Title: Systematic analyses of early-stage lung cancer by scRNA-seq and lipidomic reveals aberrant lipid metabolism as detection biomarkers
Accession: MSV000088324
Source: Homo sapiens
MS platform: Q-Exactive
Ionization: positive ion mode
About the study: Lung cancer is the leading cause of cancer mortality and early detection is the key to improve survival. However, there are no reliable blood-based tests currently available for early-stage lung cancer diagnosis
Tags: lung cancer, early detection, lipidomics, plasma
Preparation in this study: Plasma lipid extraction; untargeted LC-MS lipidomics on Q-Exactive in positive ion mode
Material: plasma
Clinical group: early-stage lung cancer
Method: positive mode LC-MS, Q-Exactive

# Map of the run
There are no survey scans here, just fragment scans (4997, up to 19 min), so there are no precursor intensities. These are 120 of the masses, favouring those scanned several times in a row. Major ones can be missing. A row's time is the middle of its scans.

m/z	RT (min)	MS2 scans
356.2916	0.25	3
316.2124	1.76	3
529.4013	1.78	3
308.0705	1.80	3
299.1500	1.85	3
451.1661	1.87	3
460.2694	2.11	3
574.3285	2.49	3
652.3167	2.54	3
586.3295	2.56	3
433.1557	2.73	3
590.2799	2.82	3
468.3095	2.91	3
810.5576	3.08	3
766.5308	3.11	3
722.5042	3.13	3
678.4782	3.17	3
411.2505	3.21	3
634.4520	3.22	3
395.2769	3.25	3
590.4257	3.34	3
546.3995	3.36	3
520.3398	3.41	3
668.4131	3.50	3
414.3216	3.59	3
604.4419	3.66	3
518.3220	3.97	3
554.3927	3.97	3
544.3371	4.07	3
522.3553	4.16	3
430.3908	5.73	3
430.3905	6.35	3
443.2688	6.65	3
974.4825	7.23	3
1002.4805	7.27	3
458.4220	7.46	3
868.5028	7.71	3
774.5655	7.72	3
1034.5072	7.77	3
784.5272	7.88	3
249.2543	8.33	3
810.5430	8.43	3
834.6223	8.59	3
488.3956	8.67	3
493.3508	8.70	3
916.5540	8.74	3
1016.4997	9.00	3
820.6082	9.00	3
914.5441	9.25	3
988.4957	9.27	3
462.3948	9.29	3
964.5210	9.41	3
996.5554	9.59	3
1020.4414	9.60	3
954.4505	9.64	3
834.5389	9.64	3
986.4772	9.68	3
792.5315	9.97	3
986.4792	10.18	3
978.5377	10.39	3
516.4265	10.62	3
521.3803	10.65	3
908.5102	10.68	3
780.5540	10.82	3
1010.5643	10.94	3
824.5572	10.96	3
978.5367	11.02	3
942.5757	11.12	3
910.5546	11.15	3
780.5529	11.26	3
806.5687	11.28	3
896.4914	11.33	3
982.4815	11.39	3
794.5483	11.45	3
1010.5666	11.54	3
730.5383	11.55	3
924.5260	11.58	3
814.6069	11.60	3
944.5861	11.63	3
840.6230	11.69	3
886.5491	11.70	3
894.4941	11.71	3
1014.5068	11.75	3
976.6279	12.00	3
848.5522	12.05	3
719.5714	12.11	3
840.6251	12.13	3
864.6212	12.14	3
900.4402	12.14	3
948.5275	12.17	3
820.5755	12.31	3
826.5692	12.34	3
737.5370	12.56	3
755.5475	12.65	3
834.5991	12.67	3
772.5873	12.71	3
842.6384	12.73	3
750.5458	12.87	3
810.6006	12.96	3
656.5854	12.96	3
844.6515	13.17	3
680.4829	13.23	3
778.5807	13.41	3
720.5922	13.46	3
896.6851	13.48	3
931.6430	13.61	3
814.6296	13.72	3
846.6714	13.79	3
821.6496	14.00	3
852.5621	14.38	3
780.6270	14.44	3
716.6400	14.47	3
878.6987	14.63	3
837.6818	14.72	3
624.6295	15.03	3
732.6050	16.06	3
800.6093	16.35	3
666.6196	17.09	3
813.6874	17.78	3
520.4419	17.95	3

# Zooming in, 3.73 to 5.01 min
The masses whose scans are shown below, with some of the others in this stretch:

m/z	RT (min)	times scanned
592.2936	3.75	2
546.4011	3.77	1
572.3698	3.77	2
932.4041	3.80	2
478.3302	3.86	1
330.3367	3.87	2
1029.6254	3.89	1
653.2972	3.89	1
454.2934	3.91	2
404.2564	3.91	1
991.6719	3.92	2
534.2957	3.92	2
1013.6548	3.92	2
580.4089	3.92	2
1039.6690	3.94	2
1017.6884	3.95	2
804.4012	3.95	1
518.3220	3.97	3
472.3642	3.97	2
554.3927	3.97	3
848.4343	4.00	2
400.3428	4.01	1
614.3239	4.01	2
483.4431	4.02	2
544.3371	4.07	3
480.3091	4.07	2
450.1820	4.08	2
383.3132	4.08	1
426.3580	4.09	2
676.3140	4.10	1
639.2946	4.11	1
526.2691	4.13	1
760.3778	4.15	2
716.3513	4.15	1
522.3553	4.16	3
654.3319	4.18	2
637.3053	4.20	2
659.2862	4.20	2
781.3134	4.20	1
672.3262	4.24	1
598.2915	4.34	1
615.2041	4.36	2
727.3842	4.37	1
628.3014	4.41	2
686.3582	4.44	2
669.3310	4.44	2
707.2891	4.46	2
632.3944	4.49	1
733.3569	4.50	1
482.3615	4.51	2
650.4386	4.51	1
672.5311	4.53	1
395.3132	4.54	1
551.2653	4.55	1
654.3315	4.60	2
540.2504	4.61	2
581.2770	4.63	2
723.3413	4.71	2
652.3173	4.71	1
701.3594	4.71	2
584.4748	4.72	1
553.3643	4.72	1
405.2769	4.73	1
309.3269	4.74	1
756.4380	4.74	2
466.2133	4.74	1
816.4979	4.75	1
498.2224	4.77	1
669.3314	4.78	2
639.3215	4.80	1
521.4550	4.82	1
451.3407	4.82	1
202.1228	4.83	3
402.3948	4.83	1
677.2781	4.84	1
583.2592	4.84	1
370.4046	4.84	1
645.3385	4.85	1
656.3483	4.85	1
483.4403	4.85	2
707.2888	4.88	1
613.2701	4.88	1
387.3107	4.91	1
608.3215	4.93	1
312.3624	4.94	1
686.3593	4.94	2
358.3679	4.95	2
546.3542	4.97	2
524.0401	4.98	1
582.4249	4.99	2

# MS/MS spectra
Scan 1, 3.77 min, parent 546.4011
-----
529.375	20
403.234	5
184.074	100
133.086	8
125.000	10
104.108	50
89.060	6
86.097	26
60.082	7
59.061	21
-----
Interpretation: By mass alone: 104.108 C5H14NO+, 89.060 C4H9O2+, 86.097 C5H12N+, 60.082 C3H10N+, 59.061 C2H7N2+. No confident formula. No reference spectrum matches.

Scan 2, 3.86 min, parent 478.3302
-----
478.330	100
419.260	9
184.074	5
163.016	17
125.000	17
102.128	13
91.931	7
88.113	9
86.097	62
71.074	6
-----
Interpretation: Probably LPC 16:0, C24H50NO7P, as [M+H-H2O]+. (p = 0.89).
Assigned peaks:
m/z 478.330 precursor
m/z 419.260 C21H40O6P+ (loss of C3H9N)
m/z 163.016 C5H8O4P+
m/z 125.000 C2H6O4P+
m/z 102.128 C6H16N+
m/z 88.113 C5H14N+
m/z 86.097 C5H12N+

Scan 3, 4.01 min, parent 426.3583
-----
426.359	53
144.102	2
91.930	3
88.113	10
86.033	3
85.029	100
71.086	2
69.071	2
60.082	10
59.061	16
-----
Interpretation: acylcarnitine; CAR 18:1; C25H47NO4; [M+H]+.
Assigned peaks:
m/z 426.359 precursor
m/z 88.113 C5H14N+
m/z 85.029 C4H5O2+
m/z 60.082 C3H10N+

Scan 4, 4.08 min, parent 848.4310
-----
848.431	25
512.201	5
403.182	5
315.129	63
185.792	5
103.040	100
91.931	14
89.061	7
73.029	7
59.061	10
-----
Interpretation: By mass alone: 103.040 C4H7O3+, 89.061 C4H9O2+, 73.029 C3H5O2+, 59.061 C2H7N2+. No confident formula. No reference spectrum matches.

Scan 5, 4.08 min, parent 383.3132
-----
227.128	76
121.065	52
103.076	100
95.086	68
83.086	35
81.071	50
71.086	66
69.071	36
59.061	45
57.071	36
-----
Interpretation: By mass alone: 95.086 C7H11+, 83.086 C6H11+, 81.071 C6H9+, 71.086 C5H11+, 69.071 C5H9+, 59.061 C2H7N2+, 57.071 C4H9+. No confident formula. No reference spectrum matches.

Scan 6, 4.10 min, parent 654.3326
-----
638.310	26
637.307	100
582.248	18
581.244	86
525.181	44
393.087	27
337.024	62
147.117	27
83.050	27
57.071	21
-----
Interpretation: Tentatively CC(C)(C)c1ccc(OP2(=O)OCC3(CO2)COP(=O)(Oc2ccc(C(C)(C)C)cc2C(C)(C)C)OC3)c(C(C)(C)C)c1 (C33H50O8P2, [M+NH4]+). (p = 0.63).
Assigned peaks:
m/z 637.307 C33H51O8P2+ (loss of NH3)
m/z 581.244 C29H43O8P2+ (loss of C4H11N)
m/z 525.181 C25H35O8P2+
m/z 393.087 C15H23O8P2+
m/z 147.117 C11H15+
m/z 83.050 C5H7O+
m/z 57.071 C4H9+
Possible structures for C33H50O8P2 [M+NH4]+ (probability):
CC(C)(C)c1ccc(OP2(=O)OCC3(CO2)COP(=O)(Oc2ccc(C(C)(C)C)cc2C(C)(C)C)OC3)c(C(C)(C)C)c1 63%
something else 37%

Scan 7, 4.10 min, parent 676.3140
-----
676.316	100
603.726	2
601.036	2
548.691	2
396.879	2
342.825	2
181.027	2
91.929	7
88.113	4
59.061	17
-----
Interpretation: Ion formula probably C33H53NNaO8P2+. Another ion of the same compound would help confirm this.

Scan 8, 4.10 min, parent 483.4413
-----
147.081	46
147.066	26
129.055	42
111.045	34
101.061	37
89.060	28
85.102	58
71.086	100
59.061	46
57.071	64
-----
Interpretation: Likely formula C30H58O4 ([M+H]+, ion C30H59O4+). (p = 0.75).
Assigned peaks:
m/z 147.081 C10H11O+
m/z 147.066 C6H11O4+
m/z 129.055 C6H9O3+
m/z 111.045 C6H7O2+
m/z 101.061 C5H9O2+
m/z 85.102 C6H13+
m/z 71.086 C5H11+
m/z 57.071 C4H9+
Possible structures for C30H58O4 [M+H]+ (probability):
bis(10-methylundecyl) hexanedioate, CC(C)CCCCCCCCCOC(=O)CCCCC(=O)OCCCCCCCCCC(C)C 7%
didodecyl hexanedioate, CCCCCCCCCCCCOC(=O)CCCCC(=O)OCCCCCCCCCCCC 4%
something else 89%

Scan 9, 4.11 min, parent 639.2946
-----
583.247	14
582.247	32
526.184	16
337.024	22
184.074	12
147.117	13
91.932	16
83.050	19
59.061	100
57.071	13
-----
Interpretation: By mass alone: 147.117 C11H15+, 59.061 C2H7N2+, 57.071 C4H9+. No confident formula. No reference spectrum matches.

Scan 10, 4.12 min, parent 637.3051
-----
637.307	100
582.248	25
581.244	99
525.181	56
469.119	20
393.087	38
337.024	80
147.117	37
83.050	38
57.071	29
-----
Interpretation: Appears at about the same time as scan 6, and the two masses fit one molecule, C33H50O8P2, as [M+NH4]+ there and [M+H]+ here. That would make the ion C33H51O8P2+.
Assigned peaks:
m/z 637.307 precursor
m/z 581.244 C29H43O8P2+ (loss of C4H8)
m/z 525.181 C25H35O8P2+
m/z 469.119 C21H27O8P2+
m/z 393.087 C15H23O8P2+
m/z 147.117 C11H15+
m/z 83.050 C5H7O+
m/z 57.071 C4H9+

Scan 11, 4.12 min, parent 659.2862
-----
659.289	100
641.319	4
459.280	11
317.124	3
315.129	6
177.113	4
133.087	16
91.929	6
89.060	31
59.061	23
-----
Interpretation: Appears at about the same time as scan 6, and together they fit one molecule, C33H50O8P2, as [M+NH4]+ there and [M+Na]+ here. Tentatively CC(C)(C)c1ccc(OP2(=O)OCC3(CO2)COP(=O)(Oc2ccc(C(C)(C)C)cc2C(C)(C)C)OC3)c(C(C)(C)C)c1 (C33H50O8P2, [M+Na]+). Another ion of the same compound would help confirm this. (p = 0.60)

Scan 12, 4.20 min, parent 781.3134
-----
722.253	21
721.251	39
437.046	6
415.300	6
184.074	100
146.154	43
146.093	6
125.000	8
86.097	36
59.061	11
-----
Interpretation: By mass alone: 146.154 C8H20NO+, 86.097 C5H12N+, 59.061 C2H7N2+. No confident formula. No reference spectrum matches.

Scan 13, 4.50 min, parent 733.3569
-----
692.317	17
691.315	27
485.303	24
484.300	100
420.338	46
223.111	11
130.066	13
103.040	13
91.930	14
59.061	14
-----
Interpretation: Precursor loses C3H6 to 691.315. By mass alone: 130.066 C9H8N+, 103.040 C4H7O3+, 59.061 C2H7N2+. No confident formula. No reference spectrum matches.

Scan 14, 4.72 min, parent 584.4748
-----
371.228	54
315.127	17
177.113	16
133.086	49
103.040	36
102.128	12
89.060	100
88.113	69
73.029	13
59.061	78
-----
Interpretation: Composition C30H66NO9+; not identified further. (p = 0.95). Class: Organooxygen compounds. This scan alone may not settle the call.
Assigned peaks:
m/z 371.228 C16H35O9+
m/z 177.113 C8H17O4+
m/z 133.086 C6H13O3+
m/z 103.040 C4H7O3+
m/z 89.060 C4H9O2+
m/z 73.029 C3H5O2+

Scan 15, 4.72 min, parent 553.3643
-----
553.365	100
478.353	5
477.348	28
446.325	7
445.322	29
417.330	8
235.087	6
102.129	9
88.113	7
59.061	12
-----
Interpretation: By mass alone: 102.129 C6H16N+, 88.113 C5H14N+, 59.061 C2H7N2+. Tentative formulas, best first: C33H49N2O5+ 0.11. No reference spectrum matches.

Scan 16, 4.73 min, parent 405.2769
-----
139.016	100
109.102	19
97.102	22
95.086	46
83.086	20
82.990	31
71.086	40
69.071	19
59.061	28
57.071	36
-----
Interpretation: Ion formula probably C21H42O5P+. (p = 0.60).
Assigned peaks:
m/z 139.016 C3H8O4P+
m/z 109.102 C8H13+
m/z 97.102 C7H13+
m/z 95.086 C7H11+
m/z 83.086 C6H11+
m/z 82.990 H4O3P+
m/z 71.086 C5H11+
m/z 69.071 C5H9+
m/z 57.071 C4H9+
Possible structures for C21H41O5P [M+H]+ (probability):
CCCCCCCCCCCCCCCCCC(=O)OCC1COP(O)O1 (in silico) 17%
something else 83%

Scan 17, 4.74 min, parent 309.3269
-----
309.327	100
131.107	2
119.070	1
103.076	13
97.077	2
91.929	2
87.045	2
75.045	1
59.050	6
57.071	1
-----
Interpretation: By mass alone: 97.077 C5H9N2+, 87.045 C4H7O2+, 75.045 C3H7O2+, 59.050 C3H7O+, 57.071 C4H9+. No confident formula. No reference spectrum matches.

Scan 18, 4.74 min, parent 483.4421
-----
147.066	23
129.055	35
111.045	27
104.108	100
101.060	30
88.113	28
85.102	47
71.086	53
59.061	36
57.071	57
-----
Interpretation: Likely formula C30H58O4 ([M+H]+, ion C30H59O4+). (p = 0.71). Class: Fatty Acyls. This scan alone may not settle the call.
Assigned peaks:
m/z 147.066 C6H11O4+
m/z 129.055 C6H9O3+
m/z 111.045 C6H7O2+
m/z 101.060 C5H9O2+
m/z 85.102 C6H13+
m/z 71.086 C5H11+
m/z 57.071 C4H9+

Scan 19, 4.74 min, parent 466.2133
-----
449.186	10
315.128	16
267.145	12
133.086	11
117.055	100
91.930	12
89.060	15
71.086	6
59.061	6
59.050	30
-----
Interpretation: By mass alone: 117.055 C5H9O3+, 89.060 C4H9O2+, 71.086 C5H11+, 59.061 C2H7N2+, 59.050 C3H7O+. Tentative formulas, best first: C21H32N5O5S+ 0.16; C22H33N3O6P+ 0.09. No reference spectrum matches.

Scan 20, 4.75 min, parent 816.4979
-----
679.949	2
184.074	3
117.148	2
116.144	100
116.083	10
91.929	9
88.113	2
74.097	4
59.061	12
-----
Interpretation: By mass alone: 116.144 C7H18N+, 59.061 C2H7N2+. No confident formula. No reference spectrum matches.

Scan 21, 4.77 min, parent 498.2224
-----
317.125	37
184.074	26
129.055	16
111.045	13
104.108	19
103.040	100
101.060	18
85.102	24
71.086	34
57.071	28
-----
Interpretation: By mass alone: 104.108 C5H14NO+, 103.040 C4H7O3+, 85.102 C6H13+, 71.086 C5H11+, 57.071 C4H9+. No confident formula. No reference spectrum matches.

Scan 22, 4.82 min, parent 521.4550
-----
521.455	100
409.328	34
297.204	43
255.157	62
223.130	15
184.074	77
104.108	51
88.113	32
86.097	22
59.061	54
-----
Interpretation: By mass alone: 104.108 C5H14NO+, 88.113 C5H14N+, 86.097 C5H12N+, 59.061 C2H7N2+. No confident formula. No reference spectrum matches.

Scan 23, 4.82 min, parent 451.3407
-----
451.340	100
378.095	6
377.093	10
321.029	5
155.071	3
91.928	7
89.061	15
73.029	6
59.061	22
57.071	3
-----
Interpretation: By mass alone: 89.061 C4H9O2+, 73.029 C3H5O2+, 59.061 C2H7N2+, 57.071 C4H9+. No confident formula. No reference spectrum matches.

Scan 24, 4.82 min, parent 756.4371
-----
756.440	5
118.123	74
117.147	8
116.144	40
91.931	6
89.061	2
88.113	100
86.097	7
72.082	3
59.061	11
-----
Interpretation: By mass alone: 118.123 C6H16NO+, 116.144 C7H18N+, 88.113 C5H14N+, 86.097 C5H12N+, 59.061 C2H7N2+. No confident formula. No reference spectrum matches.

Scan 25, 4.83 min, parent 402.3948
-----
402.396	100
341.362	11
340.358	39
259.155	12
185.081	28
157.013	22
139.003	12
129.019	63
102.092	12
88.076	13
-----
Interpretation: By mass alone: 88.076 C4H10NO+. No confident formula. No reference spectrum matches.

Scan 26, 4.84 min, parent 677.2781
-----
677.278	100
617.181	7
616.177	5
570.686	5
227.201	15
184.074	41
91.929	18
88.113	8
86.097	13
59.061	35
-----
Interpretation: By mass alone: 88.113 C5H14N+, 86.097 C5H12N+, 59.061 C2H7N2+. No confident formula. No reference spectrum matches.

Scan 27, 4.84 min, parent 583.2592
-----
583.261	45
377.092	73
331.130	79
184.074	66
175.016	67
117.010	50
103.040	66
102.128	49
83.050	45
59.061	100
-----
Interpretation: By mass alone: 103.040 C4H7O3+, 102.128 C6H16N+, 59.061 C2H7N2+. No confident formula. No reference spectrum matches.

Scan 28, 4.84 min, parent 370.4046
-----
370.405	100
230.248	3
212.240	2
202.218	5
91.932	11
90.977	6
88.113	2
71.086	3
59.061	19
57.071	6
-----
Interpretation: Ion formula probably C24H52NO+.

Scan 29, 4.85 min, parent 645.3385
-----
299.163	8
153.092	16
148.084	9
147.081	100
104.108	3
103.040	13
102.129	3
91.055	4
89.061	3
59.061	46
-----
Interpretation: By mass alone: 103.040 C4H7O3+, 59.061 C2H7N2+. No confident formula. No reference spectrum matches.

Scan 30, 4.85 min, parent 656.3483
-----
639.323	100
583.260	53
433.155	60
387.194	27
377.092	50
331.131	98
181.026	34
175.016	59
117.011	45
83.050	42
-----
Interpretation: Precursor loses NH3 to 639.323. No confident formula. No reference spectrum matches.

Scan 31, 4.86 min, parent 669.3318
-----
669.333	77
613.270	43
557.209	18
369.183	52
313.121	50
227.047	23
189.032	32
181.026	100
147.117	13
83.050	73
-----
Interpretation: Likely formula C34H54O9P2 ([M+H]+, ion C34H55O9P2+). (p = 0.85).
Assigned peaks:
m/z 669.333 precursor
m/z 613.270 C30H47O9P2+ (loss of C4H8)
m/z 557.209 C26H39O9P2+
m/z 369.183 C19H30O5P+
m/z 313.121 C15H22O5P+
m/z 227.047 C10H12O4P+
m/z 189.032 C7H10O4P+
m/z 181.026 C5H10O5P+
m/z 147.117 C11H15+
m/z 83.050 C5H7O+
Possible structures for C34H54O9P2 [M+H]+ (probability):
COP(=O)(OCC1(CO)COP(=O)(Oc2ccc(C(C)(C)C)cc2C(C)(C)C)OC1)Oc1ccc(C(C)(C)C)cc1C(C)(C)C (in silico) 19%
something else 81%

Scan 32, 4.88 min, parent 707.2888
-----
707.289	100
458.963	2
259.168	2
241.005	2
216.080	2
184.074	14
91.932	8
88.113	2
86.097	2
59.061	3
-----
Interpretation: By mass alone: 88.113 C5H14N+, 86.097 C5H12N+, 59.061 C2H7N2+. No confident formula. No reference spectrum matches.

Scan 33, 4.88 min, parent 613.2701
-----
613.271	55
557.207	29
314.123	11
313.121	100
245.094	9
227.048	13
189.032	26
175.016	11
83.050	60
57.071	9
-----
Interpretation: By mass alone: 57.071 C4H9+. No confident formula. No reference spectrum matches.

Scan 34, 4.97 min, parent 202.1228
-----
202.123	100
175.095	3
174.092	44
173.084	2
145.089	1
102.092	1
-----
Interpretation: Tentatively 6-ethoxy-2,4-dimethylquinoline, CCOc1ccc2nc(C)cc(C)c2c1 (C13H15NO, [M+H]+). (p = 0.66).
Assigned peaks:
m/z 202.123 precursor
m/z 174.092 C11H12NO+ (loss of C2H4)
Possible structures for C13H15NO [M+H]+ (probability):
6-ethoxy-2,4-dimethylquinoline, CCOc1ccc2nc(C)cc(C)c2c1 66%
something else 34%

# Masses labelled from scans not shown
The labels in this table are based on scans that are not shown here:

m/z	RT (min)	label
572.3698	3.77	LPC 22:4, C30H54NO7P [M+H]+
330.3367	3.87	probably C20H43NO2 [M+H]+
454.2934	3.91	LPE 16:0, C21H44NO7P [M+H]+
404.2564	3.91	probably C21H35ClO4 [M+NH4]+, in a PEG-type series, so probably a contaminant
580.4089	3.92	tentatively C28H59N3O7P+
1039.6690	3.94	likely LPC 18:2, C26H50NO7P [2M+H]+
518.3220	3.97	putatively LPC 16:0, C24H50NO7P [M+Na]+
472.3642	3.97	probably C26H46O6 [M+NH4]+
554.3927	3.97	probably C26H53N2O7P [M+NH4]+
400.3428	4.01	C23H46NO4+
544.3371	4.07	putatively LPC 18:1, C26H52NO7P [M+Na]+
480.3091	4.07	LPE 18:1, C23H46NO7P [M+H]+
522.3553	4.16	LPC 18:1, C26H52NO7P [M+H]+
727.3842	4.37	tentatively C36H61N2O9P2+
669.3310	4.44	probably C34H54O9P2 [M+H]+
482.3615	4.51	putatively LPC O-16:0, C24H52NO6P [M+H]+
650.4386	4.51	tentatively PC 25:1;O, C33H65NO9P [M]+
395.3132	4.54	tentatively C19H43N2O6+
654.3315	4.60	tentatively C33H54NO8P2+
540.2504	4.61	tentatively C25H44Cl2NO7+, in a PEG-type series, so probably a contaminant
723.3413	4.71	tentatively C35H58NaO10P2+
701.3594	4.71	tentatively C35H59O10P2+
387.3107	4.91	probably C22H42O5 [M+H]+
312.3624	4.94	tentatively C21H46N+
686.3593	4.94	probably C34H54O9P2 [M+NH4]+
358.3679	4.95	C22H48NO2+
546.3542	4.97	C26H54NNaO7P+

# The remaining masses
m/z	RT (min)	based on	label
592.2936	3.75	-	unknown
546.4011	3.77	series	likely an ethoxylated polymer, one of a series with steps of C2H4O
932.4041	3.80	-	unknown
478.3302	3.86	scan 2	likely LPC 16:0, C24H50NO7P [M+H-H2O]+
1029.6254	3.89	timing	probably [2M+K]+ of the molecule that gives 478.3302 (likely LPC 16:0)
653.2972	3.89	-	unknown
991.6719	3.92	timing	probably [2M+H]+ of the molecule that gives 518.3220 (putatively LPC 16:0)
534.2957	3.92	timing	probably [M+K]+ of the molecule that gives 518.3220 (putatively LPC 16:0)
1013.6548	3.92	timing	probably [2M+Na]+ of the molecule that gives 518.3220 (putatively LPC 16:0)
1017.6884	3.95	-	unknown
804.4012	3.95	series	likely an ethoxylated polymer, one of a series with steps of C2H4O
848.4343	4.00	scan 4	unknown
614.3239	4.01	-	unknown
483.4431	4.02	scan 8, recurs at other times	probably C30H58O4 [M+H]+ (perhaps background, or a peak's tail)
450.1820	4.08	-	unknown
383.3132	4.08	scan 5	unknown
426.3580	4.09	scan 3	CAR 18:1, C25H47NO4 [M+H]+
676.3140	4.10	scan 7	tentatively C33H53NNaO8P2+
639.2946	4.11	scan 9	unknown
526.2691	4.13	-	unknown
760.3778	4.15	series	likely an ethoxylated polymer, one of a series with steps of C2H4O
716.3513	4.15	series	likely an ethoxylated polymer, one of a series with steps of C2H4O
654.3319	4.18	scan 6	tentatively CC(C)(C)c1ccc(OP2(=O)OCC3(CO2)COP(=O)(Oc2ccc(C(C)(C)C)cc2C(C)(C)C)OC3)c(C(C)(C)C)c1, C33H50O8P2 [M+NH4]+, usually a lab contaminant
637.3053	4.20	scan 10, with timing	probably [M+H]+ of the molecule that gives 654.3319 (C33H50O8P2), usually a lab contaminant
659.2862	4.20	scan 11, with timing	probably [M+Na]+ of the molecule that gives 654.3319 (C33H50O8P2), usually a lab contaminant
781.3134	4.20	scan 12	unknown
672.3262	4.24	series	likely an ethoxylated polymer, one of a series with steps of C2H4O
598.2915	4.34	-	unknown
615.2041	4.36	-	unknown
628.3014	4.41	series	likely an ethoxylated polymer, one of a series with steps of C2H4O
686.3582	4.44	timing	probably [M+NH4]+ of the molecule that gives 669.3310 (C34H54O9P2)
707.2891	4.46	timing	probably [M+K]+ of the molecule that gives 669.3310 (C34H54O9P2)
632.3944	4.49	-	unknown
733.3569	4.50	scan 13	unknown
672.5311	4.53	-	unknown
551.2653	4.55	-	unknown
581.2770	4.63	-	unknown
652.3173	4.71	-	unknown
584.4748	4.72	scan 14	probably C30H66NO9+
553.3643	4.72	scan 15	unknown
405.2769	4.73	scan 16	tentatively C21H42O5P+
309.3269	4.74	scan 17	unknown
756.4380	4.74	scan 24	unknown
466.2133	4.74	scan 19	unknown
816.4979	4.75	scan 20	unknown
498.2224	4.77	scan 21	unknown
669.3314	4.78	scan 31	probably C34H54O9P2 [M+H]+
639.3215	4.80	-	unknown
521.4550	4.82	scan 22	unknown
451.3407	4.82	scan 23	unknown
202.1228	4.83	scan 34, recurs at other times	tentatively 6-ethoxy-2,4-dimethylquinoline, C13H15NO [M+H]+ (perhaps background, or a peak's tail)
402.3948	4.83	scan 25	unknown
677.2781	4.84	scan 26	unknown
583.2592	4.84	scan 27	unknown
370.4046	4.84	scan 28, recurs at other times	tentatively C24H52NO+ (perhaps background, or a peak's tail)
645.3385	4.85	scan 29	unknown
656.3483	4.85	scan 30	unknown
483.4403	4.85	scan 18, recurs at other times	probably C30H58O4 [M+H]+ (perhaps background, or a peak's tail)
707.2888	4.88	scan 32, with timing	probably [M+K]+ of the molecule that gives 686.3593 (C34H54O9P2)
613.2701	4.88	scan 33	unknown
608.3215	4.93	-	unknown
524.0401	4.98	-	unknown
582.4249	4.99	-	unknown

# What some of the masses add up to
- At 3.86 min, 2 masses probably come from one molecule, likely LPC 16:0 (C24H50NO7P): 478.3302 [M+H-H2O]+ and 1029.6254 [2M+K]+.
- At 3.97 min, 4 masses probably come from one molecule, putatively LPC 16:0 (C24H50NO7P): 518.3220 [M+Na]+, 534.2957 [M+K]+, 991.6719 [2M+H]+ and 1013.6548 [2M+Na]+.
- At 4.18 min, 3 masses probably come from one molecule, tentatively CC(C)(C)c1ccc(OP2(=O)OCC3(CO2)COP(=O)(Oc2ccc(C(C)(C)C)cc2C(C)(C)C)OC3)c(C(C)(C)C)c1 (C33H50O8P2), usually a lab contaminant: 654.3319 [M+NH4]+, 637.3053 [M+H]+ and 659.2862 [M+Na]+.
- At 4.44 min, 3 masses probably come from one molecule, C34H54O9P2: 669.3310 [M+H]+, 686.3582 [M+NH4]+ and 707.2891 [M+K]+.
- At 4.94 min, 2 masses probably come from one molecule, C34H54O9P2: 686.3593 [M+NH4]+ and 707.2888 [M+K]+.